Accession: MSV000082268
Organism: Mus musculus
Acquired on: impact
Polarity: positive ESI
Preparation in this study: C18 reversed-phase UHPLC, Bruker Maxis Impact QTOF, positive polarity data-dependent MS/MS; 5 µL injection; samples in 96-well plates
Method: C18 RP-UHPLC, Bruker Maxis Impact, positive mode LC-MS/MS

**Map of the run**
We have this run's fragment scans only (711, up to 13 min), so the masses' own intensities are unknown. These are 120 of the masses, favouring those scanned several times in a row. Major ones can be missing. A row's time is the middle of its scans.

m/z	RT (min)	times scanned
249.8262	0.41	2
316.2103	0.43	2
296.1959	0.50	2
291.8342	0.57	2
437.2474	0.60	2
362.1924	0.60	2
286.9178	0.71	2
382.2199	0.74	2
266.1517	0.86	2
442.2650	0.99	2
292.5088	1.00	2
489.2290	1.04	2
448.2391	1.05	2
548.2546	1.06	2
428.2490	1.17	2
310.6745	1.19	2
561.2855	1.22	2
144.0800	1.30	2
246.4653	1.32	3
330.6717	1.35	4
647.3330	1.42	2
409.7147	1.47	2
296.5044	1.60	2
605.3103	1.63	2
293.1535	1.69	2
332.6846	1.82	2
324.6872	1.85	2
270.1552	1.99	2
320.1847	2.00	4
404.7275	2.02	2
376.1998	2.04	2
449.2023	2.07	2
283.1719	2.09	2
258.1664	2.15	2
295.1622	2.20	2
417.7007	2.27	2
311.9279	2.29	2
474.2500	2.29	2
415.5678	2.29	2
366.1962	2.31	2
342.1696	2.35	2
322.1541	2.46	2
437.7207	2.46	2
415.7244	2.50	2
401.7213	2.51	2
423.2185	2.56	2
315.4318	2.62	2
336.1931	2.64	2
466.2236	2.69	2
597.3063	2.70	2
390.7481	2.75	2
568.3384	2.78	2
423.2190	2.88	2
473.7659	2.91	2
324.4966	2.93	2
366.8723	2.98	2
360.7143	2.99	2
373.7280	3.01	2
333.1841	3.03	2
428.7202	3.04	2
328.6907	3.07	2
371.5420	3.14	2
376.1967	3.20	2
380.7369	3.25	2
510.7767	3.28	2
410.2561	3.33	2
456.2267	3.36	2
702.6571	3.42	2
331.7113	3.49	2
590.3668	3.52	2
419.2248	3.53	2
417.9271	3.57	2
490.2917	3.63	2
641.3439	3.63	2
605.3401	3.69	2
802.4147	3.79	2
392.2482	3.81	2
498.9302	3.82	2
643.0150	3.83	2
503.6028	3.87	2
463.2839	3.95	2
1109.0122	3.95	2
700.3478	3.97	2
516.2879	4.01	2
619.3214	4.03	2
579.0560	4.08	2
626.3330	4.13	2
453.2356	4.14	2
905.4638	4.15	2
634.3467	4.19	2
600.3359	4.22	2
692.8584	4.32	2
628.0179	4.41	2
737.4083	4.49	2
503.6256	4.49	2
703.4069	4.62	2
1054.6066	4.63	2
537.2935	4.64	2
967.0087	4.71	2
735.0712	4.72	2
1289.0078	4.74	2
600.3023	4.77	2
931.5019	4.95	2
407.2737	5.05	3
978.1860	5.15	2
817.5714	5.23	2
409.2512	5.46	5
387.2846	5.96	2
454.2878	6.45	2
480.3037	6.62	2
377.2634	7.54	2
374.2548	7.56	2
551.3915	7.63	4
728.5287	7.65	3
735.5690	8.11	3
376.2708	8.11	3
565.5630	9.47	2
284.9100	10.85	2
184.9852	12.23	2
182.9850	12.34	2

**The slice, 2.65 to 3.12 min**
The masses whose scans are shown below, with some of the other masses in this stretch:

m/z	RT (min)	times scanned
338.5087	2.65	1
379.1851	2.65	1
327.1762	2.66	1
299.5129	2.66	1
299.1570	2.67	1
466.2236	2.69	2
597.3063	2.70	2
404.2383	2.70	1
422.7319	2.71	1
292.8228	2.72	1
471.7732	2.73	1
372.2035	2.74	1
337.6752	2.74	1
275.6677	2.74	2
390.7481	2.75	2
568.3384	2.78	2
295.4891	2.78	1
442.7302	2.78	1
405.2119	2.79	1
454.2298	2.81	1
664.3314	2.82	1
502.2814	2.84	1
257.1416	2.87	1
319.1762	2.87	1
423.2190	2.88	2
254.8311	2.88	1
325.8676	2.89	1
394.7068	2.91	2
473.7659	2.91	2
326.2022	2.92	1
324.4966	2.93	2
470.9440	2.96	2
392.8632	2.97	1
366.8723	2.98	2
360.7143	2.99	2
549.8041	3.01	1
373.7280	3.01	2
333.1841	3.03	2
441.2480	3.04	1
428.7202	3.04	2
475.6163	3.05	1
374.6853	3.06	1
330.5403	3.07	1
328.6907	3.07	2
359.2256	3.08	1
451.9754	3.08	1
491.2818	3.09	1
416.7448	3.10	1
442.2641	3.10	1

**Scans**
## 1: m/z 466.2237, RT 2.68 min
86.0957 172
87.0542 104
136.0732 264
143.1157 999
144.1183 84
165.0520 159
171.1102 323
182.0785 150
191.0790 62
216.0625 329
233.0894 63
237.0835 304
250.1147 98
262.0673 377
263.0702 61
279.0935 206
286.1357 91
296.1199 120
Likely formula C21H31N5O7 ([M+H]+, ion C21H32N5O7+). This scan alone may not settle the call.
Structure candidates for C21H31N5O7 [M+H]+, most likely first: CC(C)CC(NC(=O)CN)C(=O)NC(CC(N)=O)C(=O)NC(Cc1ccc(O)cc1)C(=O)O (in silico): 0.14 | CCC(C)C(NC(=O)CN)C(=O)NC(CC(N)=O)C(=O)NC(Cc1ccc(O)cc1)C(=O)O (in silico): 0.03 | something else: 0.83
Peak formulas, by exact mass: 87.0542 = C3H7N2O+ | 86.0957 = C5H12N+

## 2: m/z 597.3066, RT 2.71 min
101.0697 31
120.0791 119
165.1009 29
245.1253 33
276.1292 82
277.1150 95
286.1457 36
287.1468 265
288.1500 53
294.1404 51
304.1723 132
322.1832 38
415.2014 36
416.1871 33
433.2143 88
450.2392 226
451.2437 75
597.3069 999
Likely formula C29H40N8O6 ([M+H]+, ion C29H41N8O6+). Class: Polypeptides. This scan alone may not settle the call.
Structure candidates for C29H40N8O6 [M+H]+, most likely first: N=C(N)NCCCC(NC(=O)C(N)Cc1ccccc1)C(=O)NC(CCC(N)=O)C(=O)NC(Cc1ccccc1)C(=O)O (in silico): 0.19 | something else: 0.81
Peak formulas, by exact mass: 597.3069 = precursor | 276.1292 = C9H18N5O5+ | 165.1009 = C9H13N2O+ | 101.0697 = C4H9N2O+

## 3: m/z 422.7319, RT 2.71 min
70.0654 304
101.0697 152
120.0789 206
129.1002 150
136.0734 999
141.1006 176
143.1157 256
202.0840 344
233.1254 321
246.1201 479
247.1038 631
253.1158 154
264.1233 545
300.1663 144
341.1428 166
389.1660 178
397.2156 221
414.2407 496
Fragments with one fitting formula: 101.0697 C4H9N2O+, 70.0654 C4H8N+. Commonly read as 70.0654 (proline immonium), though other structures fit.

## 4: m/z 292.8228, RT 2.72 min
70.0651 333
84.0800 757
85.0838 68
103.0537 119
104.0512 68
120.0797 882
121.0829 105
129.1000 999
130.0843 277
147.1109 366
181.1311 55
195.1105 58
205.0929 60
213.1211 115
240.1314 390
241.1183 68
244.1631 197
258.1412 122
Fragments with one fitting formula: 84.0800 C5H10N+, 70.0651 C4H8N+. Commonly read as 84.0800 (lysine or pipecolate immonium), 70.0651 (proline immonium), though other structures fit.

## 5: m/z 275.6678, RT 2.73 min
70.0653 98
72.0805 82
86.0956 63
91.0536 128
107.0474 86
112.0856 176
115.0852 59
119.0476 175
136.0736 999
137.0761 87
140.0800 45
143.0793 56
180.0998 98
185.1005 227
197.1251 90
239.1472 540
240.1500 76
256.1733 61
Fragments with one fitting formula: 72.0805 C4H10N+, 70.0653 C4H8N+.

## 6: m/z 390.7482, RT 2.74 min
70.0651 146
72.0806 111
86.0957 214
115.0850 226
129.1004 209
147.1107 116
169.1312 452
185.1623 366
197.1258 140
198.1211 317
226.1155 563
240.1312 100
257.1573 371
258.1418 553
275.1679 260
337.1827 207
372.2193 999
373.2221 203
Fragments with one fitting formula: 147.1107 C6H15N2O2+, 115.0850 C5H11N2O+, 86.0957 C5H12N+, 72.0806 C4H10N+, 70.0651 C4H8N+. Commonly read as 86.0957 (leucine or isoleucine immonium), though other structures fit.

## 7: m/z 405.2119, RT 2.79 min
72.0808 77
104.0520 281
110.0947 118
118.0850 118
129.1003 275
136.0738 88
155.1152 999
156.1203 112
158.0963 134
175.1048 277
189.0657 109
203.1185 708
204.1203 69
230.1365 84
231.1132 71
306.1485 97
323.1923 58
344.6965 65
Likely formula C17H32N4O5S ([M+H]+, ion C17H33N4O5S+). Class: Polypeptides.
Structure candidates for C17H32N4O5S [M+H]+, most likely first: CSCCC(NC(=O)C(N)C(C)C)C(=O)NCC(=O)NC(C(=O)O)C(C)C (in silico): 0.17 | something else: 0.83
Peak formulas, by exact mass: 306.1485 = C12H24N3O4S+ | 231.1132 = C10H19N2O2S+ | 230.1365 = C11H20NO4+ | 189.0657 = C10H9N2O2+ | 158.0963 = C11H12N+ | 118.0850 = C5H12NO2+ | 110.0947 = C7H12N+ | 104.0520 = C4H10NS+ | 72.0808 = C4H10N+

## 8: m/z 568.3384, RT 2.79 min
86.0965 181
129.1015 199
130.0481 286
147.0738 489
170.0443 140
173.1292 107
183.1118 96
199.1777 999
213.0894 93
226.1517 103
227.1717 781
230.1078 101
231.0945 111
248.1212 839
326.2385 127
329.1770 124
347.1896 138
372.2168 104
Tentatively CC(C)C(NC(=O)C1CCCN1)C(=O)N1CCCC1C(=O)NC(CCC(N)=O)C(=O)NC(CCCCN)C(=O)O or a related isomer (C26H45N7O7, [M+H]+). Class: Polypeptides. This scan alone may not settle the call.
Peak formulas, by exact mass: 347.1896 = C14H27N4O6+ | 326.2385 = C12H32N5O5+ | 248.1212 = C9H18N3O5+ | 183.1118 = C9H15N2O2+ | 173.1292 = C8H17N2O2+ | 86.0965 = C5H12N+

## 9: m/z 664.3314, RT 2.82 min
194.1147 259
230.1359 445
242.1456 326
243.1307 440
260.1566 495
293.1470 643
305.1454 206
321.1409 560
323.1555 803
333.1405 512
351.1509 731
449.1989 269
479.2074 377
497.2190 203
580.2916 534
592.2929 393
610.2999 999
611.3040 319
Precursor loses 3 H2O to 610.2999.

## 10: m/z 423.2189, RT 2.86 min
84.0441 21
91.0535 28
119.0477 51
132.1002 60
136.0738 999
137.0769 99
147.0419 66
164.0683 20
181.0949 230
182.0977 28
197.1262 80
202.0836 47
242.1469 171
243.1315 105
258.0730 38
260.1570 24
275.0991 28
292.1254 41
Best ion formula, uncertain: C20H31N4O6+. This scan alone may not settle the call.
Structure candidates for C20H30N4O6 [M+H]+, most likely first: NCCCCN(CCCN)C(=O)C(Cc1ccc(O)cc1)NC(=O)C1OC1C(=O)O: 0.10 | Tyr-Gln-Leu, CC(C)CC(NC(=O)C(CCC(N)=O)NC(=O)C(N)Cc1ccc(O)cc1)C(=O)O: 0.07 | Gln-Tyr-Ile, CCC(C)C(NC(=O)C(Cc1ccc(O)cc1)NC(=O)C(N)CCC(N)=O)C(=O)O: 0.03 | something else: 0.80
Peak formulas, by exact mass: 292.1254 = C14H18N3O4+ | 242.1469 = C11H20N3O3+ | 197.1262 = C10H17N2O2+ | 181.0949 = C9H13N2O2+ | 119.0477 = C8H7O+

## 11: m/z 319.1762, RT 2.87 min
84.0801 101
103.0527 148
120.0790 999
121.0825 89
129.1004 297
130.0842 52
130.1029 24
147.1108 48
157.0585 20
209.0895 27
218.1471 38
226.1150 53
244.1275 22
Formula candidates: C16H23N4O3+, score 0.10. Fragments with one fitting formula: 84.0801 C5H10N+.

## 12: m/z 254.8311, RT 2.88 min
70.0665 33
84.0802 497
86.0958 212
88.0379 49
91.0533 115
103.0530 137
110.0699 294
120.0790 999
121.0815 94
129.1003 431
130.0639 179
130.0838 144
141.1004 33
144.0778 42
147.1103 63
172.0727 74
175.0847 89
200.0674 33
No annotation.

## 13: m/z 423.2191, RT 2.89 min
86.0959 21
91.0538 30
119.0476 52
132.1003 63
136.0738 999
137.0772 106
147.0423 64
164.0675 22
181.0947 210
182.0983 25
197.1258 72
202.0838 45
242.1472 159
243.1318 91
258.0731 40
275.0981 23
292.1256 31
Best ion formula, uncertain: C20H31N4O6+. This scan alone may not settle the call.
Structure candidates for C20H30N4O6 [M+H]+, most likely first: NCCCCN(CCCN)C(=O)C(Cc1ccc(O)cc1)NC(=O)C1OC1C(=O)O: 0.10 | Tyr-Gln-Leu, CC(C)CC(NC(=O)C(CCC(N)=O)NC(=O)C(N)Cc1ccc(O)cc1)C(=O)O: 0.07 | Gln-Tyr-Ile, CCC(C)C(NC(=O)C(Cc1ccc(O)cc1)NC(=O)C(N)CCC(N)=O)C(=O)O: 0.03 | something else: 0.80
Peak formulas, by exact mass: 258.0731 = C9H12N3O6+ | 242.1472 = C11H20N3O3+ | 181.0947 = C9H13N2O2+ | 132.1003 = C6H14NO2+ | 119.0476 = C8H7O+

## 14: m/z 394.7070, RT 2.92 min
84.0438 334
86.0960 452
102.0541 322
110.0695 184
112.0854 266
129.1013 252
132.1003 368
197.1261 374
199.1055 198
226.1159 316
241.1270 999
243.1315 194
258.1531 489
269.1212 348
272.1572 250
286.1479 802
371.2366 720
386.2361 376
Fragments with one fitting formula: 102.0541 C4H8NO2+, 86.0960 C5H12N+. Commonly read as 86.0960 (leucine or isoleucine immonium), though other structures fit.

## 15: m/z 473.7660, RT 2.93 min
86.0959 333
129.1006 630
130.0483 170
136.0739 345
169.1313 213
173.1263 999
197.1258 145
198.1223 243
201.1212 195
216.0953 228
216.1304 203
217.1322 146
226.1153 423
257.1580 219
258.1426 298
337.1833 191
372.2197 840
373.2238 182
Fragments with one fitting formula: 86.0959 C5H12N+. Commonly read as 86.0959 (leucine or isoleucine immonium), though other structures fit.

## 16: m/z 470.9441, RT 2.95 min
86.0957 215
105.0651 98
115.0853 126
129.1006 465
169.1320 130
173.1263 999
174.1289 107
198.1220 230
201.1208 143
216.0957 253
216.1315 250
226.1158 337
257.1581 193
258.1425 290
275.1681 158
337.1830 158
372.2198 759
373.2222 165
Fragments with one fitting formula: 115.0853 C5H11N2O+, 86.0957 C5H12N+. Commonly read as 86.0957 (leucine or isoleucine immonium), though other structures fit.

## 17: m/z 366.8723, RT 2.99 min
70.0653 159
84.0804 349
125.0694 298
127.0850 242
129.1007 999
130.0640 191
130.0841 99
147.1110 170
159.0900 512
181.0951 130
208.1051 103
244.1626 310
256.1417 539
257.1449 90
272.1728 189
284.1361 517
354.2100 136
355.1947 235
Fragments with one fitting formula: 84.0804 C5H10N+, 70.0653 C4H8N+. Commonly read as 84.0804 (lysine or pipecolate immonium), 70.0653 (proline immonium), though other structures fit.

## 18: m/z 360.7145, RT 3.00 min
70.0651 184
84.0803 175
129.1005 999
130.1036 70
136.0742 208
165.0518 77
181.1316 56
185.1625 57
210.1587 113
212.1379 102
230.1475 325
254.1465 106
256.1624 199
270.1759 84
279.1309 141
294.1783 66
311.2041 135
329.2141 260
Fragments with one fitting formula: 84.0803 C5H10N+, 70.0651 C4H8N+. Commonly read as 84.0803 (lysine or pipecolate immonium), 70.0651 (proline immonium), though other structures fit.

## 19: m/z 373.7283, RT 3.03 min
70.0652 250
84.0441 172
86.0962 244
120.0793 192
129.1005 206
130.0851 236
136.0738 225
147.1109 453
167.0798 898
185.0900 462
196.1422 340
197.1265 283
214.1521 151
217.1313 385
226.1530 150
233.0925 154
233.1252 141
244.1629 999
Fragments with one fitting formula: 147.1109 C6H15N2O2+, 86.0962 C5H12N+, 70.0652 C4H8N+. Commonly read as 86.0962 (leucine or isoleucine immonium), 70.0652 (proline immonium), though other structures fit.

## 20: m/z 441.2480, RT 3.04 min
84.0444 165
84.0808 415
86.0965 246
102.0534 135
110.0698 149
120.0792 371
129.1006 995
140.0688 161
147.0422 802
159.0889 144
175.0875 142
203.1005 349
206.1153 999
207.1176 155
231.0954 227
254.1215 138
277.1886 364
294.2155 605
Fragments with one fitting formula: 102.0534 C4H8NO2+, 86.0965 C5H12N+, 84.0808 C5H10N+. Commonly read as 86.0965 (leucine or isoleucine immonium), 84.0808 (lysine or pipecolate immonium), though other structures fit.

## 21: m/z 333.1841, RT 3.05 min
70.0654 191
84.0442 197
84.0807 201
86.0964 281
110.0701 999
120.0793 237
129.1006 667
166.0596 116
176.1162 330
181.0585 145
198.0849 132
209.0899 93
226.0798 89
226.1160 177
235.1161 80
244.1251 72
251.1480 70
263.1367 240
Fragments with one fitting formula: 86.0964 C5H12N+, 84.0807 C5H10N+, 70.0654 C4H8N+. Commonly read as 86.0964 (leucine or isoleucine immonium), 84.0807 (lysine or pipecolate immonium), 70.0654 (proline immonium), though other structures fit.

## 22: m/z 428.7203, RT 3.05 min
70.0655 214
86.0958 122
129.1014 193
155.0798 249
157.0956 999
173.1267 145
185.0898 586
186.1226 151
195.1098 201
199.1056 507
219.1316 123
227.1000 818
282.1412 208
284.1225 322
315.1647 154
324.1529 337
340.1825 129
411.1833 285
Fragments with one fitting formula: 86.0958 C5H12N+, 70.0655 C4H8N+. Commonly read as 70.0655 (proline immonium), though other structures fit.

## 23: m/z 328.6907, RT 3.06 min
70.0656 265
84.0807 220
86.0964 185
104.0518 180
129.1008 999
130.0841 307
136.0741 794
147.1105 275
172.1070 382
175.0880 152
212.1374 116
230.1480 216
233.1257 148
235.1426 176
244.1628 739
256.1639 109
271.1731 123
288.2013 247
Fragments with one fitting formula: 86.0964 C5H12N+, 84.0807 C5H10N+, 70.0656 C4H8N+. Commonly read as 86.0964 (leucine or isoleucine immonium), 84.0807 (lysine or pipecolate immonium), 70.0656 (proline immonium), though other structures fit.

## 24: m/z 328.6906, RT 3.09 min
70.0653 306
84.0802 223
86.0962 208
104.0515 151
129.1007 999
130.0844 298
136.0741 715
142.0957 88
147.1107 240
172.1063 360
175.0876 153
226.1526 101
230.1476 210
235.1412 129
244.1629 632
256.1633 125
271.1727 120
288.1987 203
Fragments with one fitting formula: 86.0962 C5H12N+, 84.0802 C5H10N+, 70.0653 C4H8N+. Commonly read as 86.0962 (leucine or isoleucine immonium), 84.0802 (lysine or pipecolate immonium), 70.0653 (proline immonium), though other structures fit.

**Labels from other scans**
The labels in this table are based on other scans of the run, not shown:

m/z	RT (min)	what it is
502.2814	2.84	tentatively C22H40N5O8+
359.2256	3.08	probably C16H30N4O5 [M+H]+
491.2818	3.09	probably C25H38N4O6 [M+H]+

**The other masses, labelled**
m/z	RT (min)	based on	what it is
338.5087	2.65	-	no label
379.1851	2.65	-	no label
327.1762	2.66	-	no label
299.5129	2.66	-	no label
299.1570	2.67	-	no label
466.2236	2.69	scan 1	probably C21H31N5O7 [M+H]+
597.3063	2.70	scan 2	probably C29H40N8O6 [M+H]+
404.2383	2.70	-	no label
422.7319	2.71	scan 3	no label
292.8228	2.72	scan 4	no label
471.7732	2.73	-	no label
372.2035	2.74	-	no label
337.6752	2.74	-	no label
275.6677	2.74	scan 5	no label
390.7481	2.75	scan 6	no label
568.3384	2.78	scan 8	tentatively CC(C)C(NC(=O)C1CCCN1)C(=O)N1CCCC1C(=O)NC(CCC(N)=O)C(=O)NC(CCCCN)C(=O)O or an isomer, C26H45N7O7 [M+H]+
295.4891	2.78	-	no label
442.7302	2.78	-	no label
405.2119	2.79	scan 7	probably C17H32N4O5S [M+H]+
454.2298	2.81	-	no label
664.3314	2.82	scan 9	no label
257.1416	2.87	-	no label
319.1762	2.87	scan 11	no label
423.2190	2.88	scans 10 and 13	tentatively C20H31N4O6+
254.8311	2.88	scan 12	no label
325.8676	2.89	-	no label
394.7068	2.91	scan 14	no label
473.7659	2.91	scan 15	no label
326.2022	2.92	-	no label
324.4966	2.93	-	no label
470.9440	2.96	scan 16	no label
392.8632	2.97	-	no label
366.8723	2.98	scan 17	no label
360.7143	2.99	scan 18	no label
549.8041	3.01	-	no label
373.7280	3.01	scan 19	no label
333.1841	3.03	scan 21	no label
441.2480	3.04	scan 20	no label
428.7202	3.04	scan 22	no label
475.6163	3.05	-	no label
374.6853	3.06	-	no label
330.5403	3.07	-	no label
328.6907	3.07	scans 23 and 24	no label
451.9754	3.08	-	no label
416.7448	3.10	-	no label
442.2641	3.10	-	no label